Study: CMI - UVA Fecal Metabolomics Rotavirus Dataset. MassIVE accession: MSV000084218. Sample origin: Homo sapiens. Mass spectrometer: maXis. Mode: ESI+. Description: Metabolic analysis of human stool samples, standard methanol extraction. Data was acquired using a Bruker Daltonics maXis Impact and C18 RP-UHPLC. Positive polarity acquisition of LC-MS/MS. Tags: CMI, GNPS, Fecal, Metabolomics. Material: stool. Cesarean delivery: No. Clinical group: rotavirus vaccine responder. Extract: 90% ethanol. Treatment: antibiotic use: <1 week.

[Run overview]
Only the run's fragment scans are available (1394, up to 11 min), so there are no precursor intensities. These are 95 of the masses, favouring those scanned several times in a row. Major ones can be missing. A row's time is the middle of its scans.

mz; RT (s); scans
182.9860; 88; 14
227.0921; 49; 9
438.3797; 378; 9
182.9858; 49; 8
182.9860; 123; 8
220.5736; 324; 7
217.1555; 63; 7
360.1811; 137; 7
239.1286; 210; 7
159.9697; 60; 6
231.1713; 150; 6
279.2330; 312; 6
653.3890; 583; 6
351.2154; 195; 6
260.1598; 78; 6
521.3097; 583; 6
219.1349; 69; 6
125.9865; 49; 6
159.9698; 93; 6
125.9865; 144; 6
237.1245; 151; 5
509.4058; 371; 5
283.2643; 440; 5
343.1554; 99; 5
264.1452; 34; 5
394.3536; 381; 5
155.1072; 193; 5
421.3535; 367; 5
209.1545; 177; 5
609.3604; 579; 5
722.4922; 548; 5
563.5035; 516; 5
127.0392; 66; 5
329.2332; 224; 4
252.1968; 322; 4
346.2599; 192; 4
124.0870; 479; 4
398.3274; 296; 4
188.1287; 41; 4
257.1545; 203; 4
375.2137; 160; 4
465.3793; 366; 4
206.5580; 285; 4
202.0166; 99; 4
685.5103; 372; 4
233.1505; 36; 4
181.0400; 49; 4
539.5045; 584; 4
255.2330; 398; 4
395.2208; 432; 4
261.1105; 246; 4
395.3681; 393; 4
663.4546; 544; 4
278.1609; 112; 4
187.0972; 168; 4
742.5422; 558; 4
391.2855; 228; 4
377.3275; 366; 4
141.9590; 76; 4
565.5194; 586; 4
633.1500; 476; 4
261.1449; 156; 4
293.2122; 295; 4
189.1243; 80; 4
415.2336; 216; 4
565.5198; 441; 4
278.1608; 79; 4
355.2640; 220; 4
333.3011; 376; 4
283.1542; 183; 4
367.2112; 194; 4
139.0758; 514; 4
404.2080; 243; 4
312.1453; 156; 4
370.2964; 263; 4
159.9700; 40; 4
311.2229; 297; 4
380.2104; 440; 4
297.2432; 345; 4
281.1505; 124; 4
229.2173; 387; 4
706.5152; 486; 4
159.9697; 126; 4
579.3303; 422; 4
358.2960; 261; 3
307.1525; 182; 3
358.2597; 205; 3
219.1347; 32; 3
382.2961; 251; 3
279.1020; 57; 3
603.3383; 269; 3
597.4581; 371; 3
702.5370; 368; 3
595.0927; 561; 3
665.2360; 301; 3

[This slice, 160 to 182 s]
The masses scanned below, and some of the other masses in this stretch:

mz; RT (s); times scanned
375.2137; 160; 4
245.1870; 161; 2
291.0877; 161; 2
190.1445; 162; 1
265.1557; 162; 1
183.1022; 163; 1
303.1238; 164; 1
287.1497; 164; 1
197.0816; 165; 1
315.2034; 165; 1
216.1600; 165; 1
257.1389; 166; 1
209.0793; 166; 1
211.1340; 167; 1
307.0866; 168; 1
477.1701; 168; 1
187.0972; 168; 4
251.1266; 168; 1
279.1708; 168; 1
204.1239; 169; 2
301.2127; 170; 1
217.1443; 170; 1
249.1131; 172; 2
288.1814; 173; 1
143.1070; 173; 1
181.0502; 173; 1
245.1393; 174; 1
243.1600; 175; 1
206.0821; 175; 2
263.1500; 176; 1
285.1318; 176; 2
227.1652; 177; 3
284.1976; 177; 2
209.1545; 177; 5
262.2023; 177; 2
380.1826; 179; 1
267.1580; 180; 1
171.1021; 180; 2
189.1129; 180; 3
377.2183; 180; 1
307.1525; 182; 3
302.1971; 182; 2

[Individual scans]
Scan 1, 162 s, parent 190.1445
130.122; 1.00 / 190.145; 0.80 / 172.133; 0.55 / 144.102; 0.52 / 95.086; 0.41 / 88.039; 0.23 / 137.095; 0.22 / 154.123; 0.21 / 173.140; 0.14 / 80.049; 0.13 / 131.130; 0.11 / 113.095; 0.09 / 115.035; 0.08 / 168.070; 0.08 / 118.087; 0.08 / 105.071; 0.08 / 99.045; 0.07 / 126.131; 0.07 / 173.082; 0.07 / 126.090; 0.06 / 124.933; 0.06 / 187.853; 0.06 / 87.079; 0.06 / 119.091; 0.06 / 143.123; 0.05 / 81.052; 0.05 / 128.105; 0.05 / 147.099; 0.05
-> Composition C9H20NO3+; not identified further.
Peak formulas, by exact mass: m/z 80.049 C5H6N+; m/z 88.039 C3H6NO2+; m/z 95.086 C7H11+; m/z 118.087 C5H12NO2+; m/z 130.122 C7H16NO+; m/z 144.102 C7H14NO2+; m/z 154.123 C9H16NO+; m/z 172.133 C9H18NO2+; m/z 190.145 C9H20NO3+ precursor

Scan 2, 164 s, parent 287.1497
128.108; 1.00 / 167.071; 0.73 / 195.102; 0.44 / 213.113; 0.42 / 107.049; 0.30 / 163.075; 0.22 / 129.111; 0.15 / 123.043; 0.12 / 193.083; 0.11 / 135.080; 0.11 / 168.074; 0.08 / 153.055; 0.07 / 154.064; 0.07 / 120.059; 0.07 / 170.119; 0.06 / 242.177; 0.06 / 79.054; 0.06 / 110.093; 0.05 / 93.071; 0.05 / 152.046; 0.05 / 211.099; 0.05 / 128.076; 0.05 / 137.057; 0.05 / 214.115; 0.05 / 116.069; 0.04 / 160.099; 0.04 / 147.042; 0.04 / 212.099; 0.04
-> Best ion formula, uncertain: C14H23O6+.
Peak formulas, by exact mass: m/z 79.054 C6H7+; m/z 107.049 C7H7O+; m/z 135.080 C9H11O+; m/z 153.055 C8H9O3+; m/z 167.071 C9H11O3+; m/z 195.102 C11H15O3+; m/z 213.113 C11H17O4+

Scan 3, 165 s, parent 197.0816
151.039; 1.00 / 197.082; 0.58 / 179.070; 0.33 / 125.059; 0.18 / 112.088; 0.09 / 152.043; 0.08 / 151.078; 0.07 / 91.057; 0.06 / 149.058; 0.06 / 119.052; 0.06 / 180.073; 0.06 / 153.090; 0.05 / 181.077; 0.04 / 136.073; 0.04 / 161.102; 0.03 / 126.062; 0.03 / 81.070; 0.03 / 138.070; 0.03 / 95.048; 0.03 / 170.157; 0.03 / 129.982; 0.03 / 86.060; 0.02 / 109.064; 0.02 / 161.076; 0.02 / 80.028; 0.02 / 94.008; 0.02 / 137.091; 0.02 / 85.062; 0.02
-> Ion C10H13O4+, likely [M+H]+ of C10H12O4; structure open. This scan alone may not settle the call.
Peak formulas, by exact mass: m/z 151.039 C8H7O3+; m/z 179.070 C10H11O3+; m/z 197.082 C10H13O4+ precursor
Possible structures for C10H12O4 [M+H]+ (probability): beta-Hydroxypropiovanillone, COc1cc(C(=O)CCO)ccc1O, p=0.31; Ethyl vanillate, CCOC(=O)c1ccc(O)c(OC)c1, p=0.07; 2,4'-dihydroxy-3'-methoxypropiophenone, COc1cc(C(=O)C(C)O)ccc1O, p=0.03; not listed, p=0.59

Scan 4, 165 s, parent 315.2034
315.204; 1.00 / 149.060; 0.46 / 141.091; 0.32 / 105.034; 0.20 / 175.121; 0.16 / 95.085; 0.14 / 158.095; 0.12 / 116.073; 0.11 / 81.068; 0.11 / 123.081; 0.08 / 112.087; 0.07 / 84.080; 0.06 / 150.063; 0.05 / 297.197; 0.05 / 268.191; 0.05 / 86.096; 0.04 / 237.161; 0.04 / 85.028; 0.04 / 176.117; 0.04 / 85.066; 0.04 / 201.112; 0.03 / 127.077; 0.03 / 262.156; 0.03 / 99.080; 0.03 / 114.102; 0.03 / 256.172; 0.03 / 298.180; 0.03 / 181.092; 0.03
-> Best ion formula, uncertain: C14H27N4O4+.
Peak formulas, by exact mass: m/z 84.080 C5H10N+; m/z 85.028 C4H5O2+; m/z 85.066 C5H9O+; m/z 86.096 C5H12N+; m/z 95.085 C7H11+; m/z 99.080 C6H11O+; m/z 105.034 C7H5O+; m/z 112.087 C5H10N3+; m/z 114.102 C5H12N3+; m/z 123.081 C8H11O+; m/z 127.077 C7H11O2+; m/z 141.091 C8H13O2+; m/z 149.060 C9H9O2+; m/z 237.161 C13H21N2O2+; m/z 262.156 C14H20N3O2+; m/z 315.204 C14H27N4O4+ precursor

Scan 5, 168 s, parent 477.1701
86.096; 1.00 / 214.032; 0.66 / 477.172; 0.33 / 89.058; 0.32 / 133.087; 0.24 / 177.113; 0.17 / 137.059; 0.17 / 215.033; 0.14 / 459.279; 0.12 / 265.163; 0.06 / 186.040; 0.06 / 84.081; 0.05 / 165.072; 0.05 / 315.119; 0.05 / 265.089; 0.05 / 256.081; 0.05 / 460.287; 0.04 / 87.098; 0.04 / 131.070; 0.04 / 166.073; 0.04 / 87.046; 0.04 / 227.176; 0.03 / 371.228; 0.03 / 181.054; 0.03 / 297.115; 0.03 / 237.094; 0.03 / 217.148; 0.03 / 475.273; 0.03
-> Fragments with one fitting formula: 86.096 C5H12N+, 84.081 C5H10N+.

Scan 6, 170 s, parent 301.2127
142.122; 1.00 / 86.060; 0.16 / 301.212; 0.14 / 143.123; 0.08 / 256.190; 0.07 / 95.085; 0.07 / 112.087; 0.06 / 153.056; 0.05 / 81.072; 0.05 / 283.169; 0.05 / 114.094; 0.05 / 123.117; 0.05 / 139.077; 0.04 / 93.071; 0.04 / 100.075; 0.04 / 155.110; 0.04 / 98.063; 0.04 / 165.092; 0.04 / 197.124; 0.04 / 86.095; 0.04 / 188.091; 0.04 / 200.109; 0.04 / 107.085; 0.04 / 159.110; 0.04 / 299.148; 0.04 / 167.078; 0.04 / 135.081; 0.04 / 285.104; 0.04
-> Best ion formula, uncertain: C15H29N2O4+.
Peak formulas, by exact mass: m/z 86.060 C4H8NO+; m/z 93.071 C7H9+; m/z 95.085 C7H11+; m/z 123.117 C9H15+; m/z 142.122 C8H16NO+; m/z 153.056 C8H9O3+; m/z 301.212 C15H29N2O4+ precursor

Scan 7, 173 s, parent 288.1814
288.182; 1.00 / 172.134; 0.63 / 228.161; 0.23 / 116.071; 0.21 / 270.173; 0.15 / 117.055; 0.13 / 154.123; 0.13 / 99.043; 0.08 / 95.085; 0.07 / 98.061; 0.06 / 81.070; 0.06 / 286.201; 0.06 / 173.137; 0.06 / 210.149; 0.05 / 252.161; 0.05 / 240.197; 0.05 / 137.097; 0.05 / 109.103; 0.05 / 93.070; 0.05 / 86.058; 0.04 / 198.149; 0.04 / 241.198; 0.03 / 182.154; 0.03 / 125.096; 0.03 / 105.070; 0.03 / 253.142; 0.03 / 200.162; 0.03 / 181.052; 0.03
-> Composition C14H26NO5+; not identified further.
Peak formulas, by exact mass: m/z 81.070 C6H9+; m/z 93.070 C7H9+; m/z 95.085 C7H11+; m/z 98.061 C5H8NO+; m/z 105.070 C8H9+; m/z 116.071 C5H10NO2+; m/z 117.055 C5H9O3+; m/z 125.096 C8H13O+; m/z 137.097 C9H13O+; m/z 154.123 C9H16NO+; m/z 172.134 C9H18NO2+; m/z 182.154 C11H20NO+; m/z 198.149 C11H20NO2+; m/z 210.149 C12H20NO2+; m/z 228.161 C12H22NO3+; m/z 288.182 C14H26NO5+ precursor

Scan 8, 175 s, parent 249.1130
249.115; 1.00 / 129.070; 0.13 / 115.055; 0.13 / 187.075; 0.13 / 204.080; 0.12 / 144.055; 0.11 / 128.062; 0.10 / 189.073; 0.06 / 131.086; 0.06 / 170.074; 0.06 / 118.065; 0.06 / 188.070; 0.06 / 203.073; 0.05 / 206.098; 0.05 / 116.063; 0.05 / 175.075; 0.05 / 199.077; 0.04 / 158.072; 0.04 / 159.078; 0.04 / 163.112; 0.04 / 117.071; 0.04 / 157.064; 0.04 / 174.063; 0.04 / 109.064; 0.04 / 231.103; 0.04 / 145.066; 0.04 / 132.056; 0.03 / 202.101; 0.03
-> Losses from the precursor: H2O to 231.103, C3H2O3 to 163.112, C5H8O4 to 117.071. Fragments with one fitting formula: 163.112 C11H15O+, 132.056 C7H6N3+, 131.086 C10H11+, 129.070 C10H9+, 118.065 C8H8N+, 117.071 C9H9+.

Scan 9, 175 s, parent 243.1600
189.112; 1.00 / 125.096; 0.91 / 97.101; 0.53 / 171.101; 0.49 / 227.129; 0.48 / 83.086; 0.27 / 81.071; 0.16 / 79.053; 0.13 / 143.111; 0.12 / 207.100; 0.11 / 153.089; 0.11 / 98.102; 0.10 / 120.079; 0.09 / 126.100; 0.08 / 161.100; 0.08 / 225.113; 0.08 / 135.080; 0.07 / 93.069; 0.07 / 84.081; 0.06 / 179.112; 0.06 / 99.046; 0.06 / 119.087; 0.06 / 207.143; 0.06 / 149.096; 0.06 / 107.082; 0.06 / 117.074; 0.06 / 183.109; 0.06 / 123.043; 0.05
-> Ion C13H23O4+, likely [M+H]+ of C13H22O4; structure open.
Peak formulas, by exact mass: m/z 81.071 C6H9+; m/z 83.086 C6H11+; m/z 93.069 C7H9+; m/z 97.101 C7H13+; m/z 125.096 C8H13O+; m/z 149.096 C10H13O+; m/z 189.112 C9H17O4+; m/z 227.129 C12H19O4+

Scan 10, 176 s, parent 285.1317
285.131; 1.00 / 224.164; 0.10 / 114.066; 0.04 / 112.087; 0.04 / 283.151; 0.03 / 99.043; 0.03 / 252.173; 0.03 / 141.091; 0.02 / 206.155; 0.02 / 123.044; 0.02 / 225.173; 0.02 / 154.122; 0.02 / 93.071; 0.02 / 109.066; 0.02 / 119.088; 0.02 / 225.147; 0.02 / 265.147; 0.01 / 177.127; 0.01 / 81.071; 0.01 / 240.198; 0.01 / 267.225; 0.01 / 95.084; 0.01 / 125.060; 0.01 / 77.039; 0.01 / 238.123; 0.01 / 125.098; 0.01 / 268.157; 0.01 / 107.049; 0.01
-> Composition C12H22NaO6+; not identified further. This ion alone may not settle the call.

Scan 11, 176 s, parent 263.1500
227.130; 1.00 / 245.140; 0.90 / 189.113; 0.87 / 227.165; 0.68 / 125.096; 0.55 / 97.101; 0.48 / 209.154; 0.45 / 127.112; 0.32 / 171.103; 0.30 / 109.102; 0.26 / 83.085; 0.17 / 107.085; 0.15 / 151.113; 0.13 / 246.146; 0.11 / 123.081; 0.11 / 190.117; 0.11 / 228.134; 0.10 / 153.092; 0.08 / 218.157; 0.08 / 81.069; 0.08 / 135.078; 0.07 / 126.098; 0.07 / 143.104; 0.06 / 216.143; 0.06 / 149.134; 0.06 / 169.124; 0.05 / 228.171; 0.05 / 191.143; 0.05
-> Ion C12H23O6+, likely [M+H]+ of C12H22O6; structure open.
Peak formulas, by exact mass: m/z 81.069 C6H9+; m/z 83.085 C6H11+; m/z 97.101 C7H13+; m/z 107.085 C8H11+; m/z 109.102 C8H13+; m/z 123.081 C8H11O+; m/z 125.096 C8H13O+; m/z 127.112 C8H15O+; m/z 149.134 C11H17+; m/z 153.092 C9H13O2+; m/z 171.103 C9H15O3+; m/z 189.113 C9H17O4+; m/z 245.140 C12H21O5+

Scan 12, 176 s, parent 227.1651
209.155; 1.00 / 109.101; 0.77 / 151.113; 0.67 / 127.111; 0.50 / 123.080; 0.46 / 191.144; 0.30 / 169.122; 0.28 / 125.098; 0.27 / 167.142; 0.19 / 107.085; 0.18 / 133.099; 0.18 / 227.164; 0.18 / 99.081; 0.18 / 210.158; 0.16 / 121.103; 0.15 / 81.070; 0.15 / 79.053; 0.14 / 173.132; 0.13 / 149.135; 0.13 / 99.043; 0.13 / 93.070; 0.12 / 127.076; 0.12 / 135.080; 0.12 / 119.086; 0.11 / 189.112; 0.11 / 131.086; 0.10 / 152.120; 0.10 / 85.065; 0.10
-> Ion C13H23O3+, likely [M+H]+ of C13H22O3; structure open.
Peak formulas, by exact mass: m/z 81.070 C6H9+; m/z 85.065 C5H9O+; m/z 93.070 C7H9+; m/z 99.081 C6H11O+; m/z 107.085 C8H11+; m/z 109.101 C8H13+; m/z 119.086 C9H11+; m/z 123.080 C8H11O+; m/z 127.076 C7H11O2+; m/z 127.111 C8H15O+; m/z 131.086 C10H11+; m/z 151.113 C10H15O+; m/z 173.132 C13H17+; m/z 191.144 C13H19O+; m/z 209.155 C13H21O2+; m/z 227.164 C13H23O3+ precursor
Possible structures for C13H22O3 [M+H]+ (probability): 6,6-dimethyl-2,5,10-undecanetrione, CC(=O)CCCC(C)(C)C(=O)CCC(C)=O, p=0.19; not listed, p=0.81

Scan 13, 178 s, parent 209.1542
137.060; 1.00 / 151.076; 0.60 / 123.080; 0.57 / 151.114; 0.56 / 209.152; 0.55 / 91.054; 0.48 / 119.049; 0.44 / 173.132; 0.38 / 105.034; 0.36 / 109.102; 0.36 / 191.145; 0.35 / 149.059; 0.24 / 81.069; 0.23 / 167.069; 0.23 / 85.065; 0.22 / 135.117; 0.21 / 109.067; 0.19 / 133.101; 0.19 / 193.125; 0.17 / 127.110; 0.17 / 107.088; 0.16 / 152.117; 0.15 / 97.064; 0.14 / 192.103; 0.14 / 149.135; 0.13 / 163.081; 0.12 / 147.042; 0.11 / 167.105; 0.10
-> Comes out with scan 12, and the two masses fit one molecule, C13H22O3, as [M+H]+ there and [M+H-H2O]+ here. Going by this scan only: Losses from the precursor: 2 H2O to 173.132. Fragments with one fitting formula: 151.076 C9H11O2+, 135.117 C10H15+, 133.101 C10H13+, 109.102 C8H13+, 91.054 C7H7+, 85.065 C5H9O+.

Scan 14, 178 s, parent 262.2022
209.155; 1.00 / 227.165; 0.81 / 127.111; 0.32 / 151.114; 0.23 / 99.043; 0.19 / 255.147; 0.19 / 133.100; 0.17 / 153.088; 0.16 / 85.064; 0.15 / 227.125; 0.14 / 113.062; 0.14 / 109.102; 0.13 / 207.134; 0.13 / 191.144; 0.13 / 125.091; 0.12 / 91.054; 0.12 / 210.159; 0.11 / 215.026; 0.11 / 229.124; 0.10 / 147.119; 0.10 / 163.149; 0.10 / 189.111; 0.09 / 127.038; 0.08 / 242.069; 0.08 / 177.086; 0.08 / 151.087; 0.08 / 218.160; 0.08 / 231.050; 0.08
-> Best ion formula, uncertain: C13H28NO4+.
Peak formulas, by exact mass: m/z 85.064 C5H9O+; m/z 91.054 C7H7+; m/z 99.043 C5H7O2+; m/z 109.102 C8H13+; m/z 127.038 C6H7O3+; m/z 163.149 C12H19+; m/z 191.144 C13H19O+; m/z 209.155 C13H21O2+; m/z 227.165 C13H23O3+

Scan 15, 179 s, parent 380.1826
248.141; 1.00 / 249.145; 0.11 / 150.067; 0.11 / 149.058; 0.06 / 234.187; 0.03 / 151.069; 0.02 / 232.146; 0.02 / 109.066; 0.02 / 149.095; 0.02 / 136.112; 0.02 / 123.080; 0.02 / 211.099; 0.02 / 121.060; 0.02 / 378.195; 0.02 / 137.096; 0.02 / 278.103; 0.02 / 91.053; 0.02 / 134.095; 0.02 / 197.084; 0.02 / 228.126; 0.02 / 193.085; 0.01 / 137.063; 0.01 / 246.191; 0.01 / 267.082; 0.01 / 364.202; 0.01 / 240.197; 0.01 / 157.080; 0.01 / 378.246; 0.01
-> Likely CCCCCC(=O)Cc1cnc2ccn(C3OC(CO)C(O)C3O)c(=O)n12 (C18H25N3O6, [M+H]+).
Peak formulas, by exact mass: m/z 150.067 C7H8N3O+
Possible structures for C18H25N3O6 [M+H]+ (probability): CCCCCC(=O)Cc1cnc2ccn(C3OC(CO)C(O)C3O)c(=O)n12, p=0.74; not listed, p=0.26

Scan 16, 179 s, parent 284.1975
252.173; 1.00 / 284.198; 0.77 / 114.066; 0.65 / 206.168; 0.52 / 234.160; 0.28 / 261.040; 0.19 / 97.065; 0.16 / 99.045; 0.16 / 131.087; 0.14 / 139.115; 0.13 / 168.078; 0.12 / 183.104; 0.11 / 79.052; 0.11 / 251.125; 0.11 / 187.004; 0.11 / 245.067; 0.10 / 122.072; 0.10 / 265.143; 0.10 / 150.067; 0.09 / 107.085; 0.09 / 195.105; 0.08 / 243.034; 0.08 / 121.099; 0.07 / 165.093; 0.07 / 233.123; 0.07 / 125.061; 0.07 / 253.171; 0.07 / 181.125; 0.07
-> Composition C14H26N3O3+; not identified further. This scan alone may not settle the call.

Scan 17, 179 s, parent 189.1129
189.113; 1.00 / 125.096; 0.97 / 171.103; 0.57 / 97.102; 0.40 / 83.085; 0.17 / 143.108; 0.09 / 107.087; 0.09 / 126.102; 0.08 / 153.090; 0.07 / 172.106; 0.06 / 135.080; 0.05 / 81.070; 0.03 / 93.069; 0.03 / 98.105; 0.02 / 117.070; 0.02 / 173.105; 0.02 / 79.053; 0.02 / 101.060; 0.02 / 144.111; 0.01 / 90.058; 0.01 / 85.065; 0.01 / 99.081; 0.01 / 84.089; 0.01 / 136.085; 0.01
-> Neutral formula C9H16O4 ([M+H]+); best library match Azelaic acid, SMILES O=C(O)CCCCCCCC(=O)O.
Peak formulas, by exact mass: m/z 83.085 C6H11+; m/z 97.102 C7H13+; m/z 107.087 C8H11+; m/z 125.096 C8H13O+; m/z 135.080 C9H11O+; m/z 143.108 C8H15O2+; m/z 171.103 C9H15O3+; m/z 189.113 C9H17O4+ precursor

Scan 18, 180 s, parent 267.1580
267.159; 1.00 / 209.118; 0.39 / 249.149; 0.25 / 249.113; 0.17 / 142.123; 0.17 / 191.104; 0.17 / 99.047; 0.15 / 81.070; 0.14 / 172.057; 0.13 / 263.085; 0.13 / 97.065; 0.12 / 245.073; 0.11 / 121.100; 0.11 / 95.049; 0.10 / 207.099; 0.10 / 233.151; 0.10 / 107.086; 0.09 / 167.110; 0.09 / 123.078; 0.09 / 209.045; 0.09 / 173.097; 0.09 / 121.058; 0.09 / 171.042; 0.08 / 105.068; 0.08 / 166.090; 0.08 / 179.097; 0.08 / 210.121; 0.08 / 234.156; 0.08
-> Best ion formula, uncertain: C13H24NaO4+. The call may need more than this one scan.

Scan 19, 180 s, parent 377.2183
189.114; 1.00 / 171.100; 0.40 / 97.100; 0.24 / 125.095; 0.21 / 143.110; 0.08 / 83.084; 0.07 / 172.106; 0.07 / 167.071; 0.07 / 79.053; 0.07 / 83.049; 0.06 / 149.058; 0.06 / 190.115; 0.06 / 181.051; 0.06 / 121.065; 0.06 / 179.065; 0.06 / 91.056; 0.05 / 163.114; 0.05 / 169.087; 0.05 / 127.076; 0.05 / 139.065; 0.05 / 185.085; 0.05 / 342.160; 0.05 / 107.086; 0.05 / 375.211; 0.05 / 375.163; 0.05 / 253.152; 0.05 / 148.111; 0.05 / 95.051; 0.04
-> Appears at about the same time as scan 17, and together they fit one molecule, C9H16O4, as [M+H]+ there and [2M+H]+ here. That would make the ion C18H33O8+.
Peak formulas, by exact mass: m/z 83.049 C5H7O+; m/z 107.086 C8H11+; m/z 121.065 C8H9O+; m/z 127.076 C7H11O2+; m/z 167.071 C9H11O3+; m/z 169.087 C9H13O3+; m/z 181.051 C9H9O4+; m/z 189.114 C9H17O4+

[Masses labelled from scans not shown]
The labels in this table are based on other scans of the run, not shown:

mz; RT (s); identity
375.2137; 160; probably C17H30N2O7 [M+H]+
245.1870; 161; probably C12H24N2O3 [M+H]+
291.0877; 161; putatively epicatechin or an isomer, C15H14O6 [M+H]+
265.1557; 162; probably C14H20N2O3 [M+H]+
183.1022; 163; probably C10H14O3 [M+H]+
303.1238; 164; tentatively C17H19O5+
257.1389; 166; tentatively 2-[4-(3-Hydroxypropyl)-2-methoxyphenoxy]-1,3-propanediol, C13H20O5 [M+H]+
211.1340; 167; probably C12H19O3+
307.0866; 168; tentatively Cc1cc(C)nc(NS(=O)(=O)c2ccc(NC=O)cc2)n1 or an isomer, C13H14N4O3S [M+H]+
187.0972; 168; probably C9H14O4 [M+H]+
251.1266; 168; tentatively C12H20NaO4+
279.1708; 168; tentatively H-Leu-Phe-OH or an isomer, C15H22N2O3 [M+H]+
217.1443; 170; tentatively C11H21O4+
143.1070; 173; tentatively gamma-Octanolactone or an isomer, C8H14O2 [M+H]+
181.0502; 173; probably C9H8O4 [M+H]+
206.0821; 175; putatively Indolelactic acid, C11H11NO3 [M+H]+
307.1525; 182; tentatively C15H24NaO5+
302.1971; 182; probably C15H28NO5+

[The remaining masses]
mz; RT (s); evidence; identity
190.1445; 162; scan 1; C9H20NO3+
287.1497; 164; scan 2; tentatively C14H23O6+
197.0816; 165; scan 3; probably C10H12O4 [M+H]+
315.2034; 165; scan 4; tentatively C14H27N4O4+
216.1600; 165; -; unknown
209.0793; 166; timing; probably [M+Na]+ of the molecule that gives 187.0972 (C9H14O4)
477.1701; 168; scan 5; unknown
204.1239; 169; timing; probably [M+NH4]+ of the molecule that gives 187.0972 (C9H14O4)
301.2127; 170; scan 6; tentatively C15H29N2O4+
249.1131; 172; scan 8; unknown
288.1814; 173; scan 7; C14H26NO5+
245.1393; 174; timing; probably [M+H-H2O]+ of the molecule that gives 263.1500 (C12H22O6)
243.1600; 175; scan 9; probably C13H22O4 [M+H]+
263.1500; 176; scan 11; probably C12H22O6 [M+H]+
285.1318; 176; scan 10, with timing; probably [M+Na]+ of the molecule that gives 263.1500 (C12H22O6)
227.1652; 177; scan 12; probably C13H22O3 [M+H]+
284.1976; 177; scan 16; probably C14H26N3O3+
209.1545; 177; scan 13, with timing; probably [M+H-H2O]+ of the molecule that gives 227.1652 (C13H22O3)
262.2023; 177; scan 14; tentatively C13H28NO4+
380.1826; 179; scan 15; likely CCCCCC(=O)Cc1cnc2ccn(C3OC(CO)C(O)C3O)c(=O)n12, C18H25N3O6 [M+H]+
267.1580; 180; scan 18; tentatively C13H24NaO4+
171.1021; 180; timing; probably [M+H-H2O]+ of the molecule that gives 189.1129 (putatively Azelaic acid)
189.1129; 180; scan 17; putatively Azelaic acid, C9H16O4 [M+H]+
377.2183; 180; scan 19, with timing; probably [2M+H]+ of the molecule that gives 189.1129 (putatively Azelaic acid)

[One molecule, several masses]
- At 168 s, 3 masses probably come from one molecule, C9H14O4: 187.0972 [M+H]+, 209.0793 [M+Na]+ and 204.1239 [M+NH4]+.
- At 176 s, 3 masses probably come from one molecule, C12H22O6: 263.1500 [M+H]+, 285.1318 [M+Na]+ and 245.1393 [M+H-H2O]+.
- At 177 s, 2 masses probably come from one molecule, C13H22O3: 227.1652 [M+H]+ and 209.1545 [M+H-H2O]+.
- At 180 s, 3 masses probably come from one molecule, putatively Azelaic acid (C9H16O4): 189.1129 [M+H]+, 171.1021 [M+H-H2O]+ and 377.2183 [2M+H]+.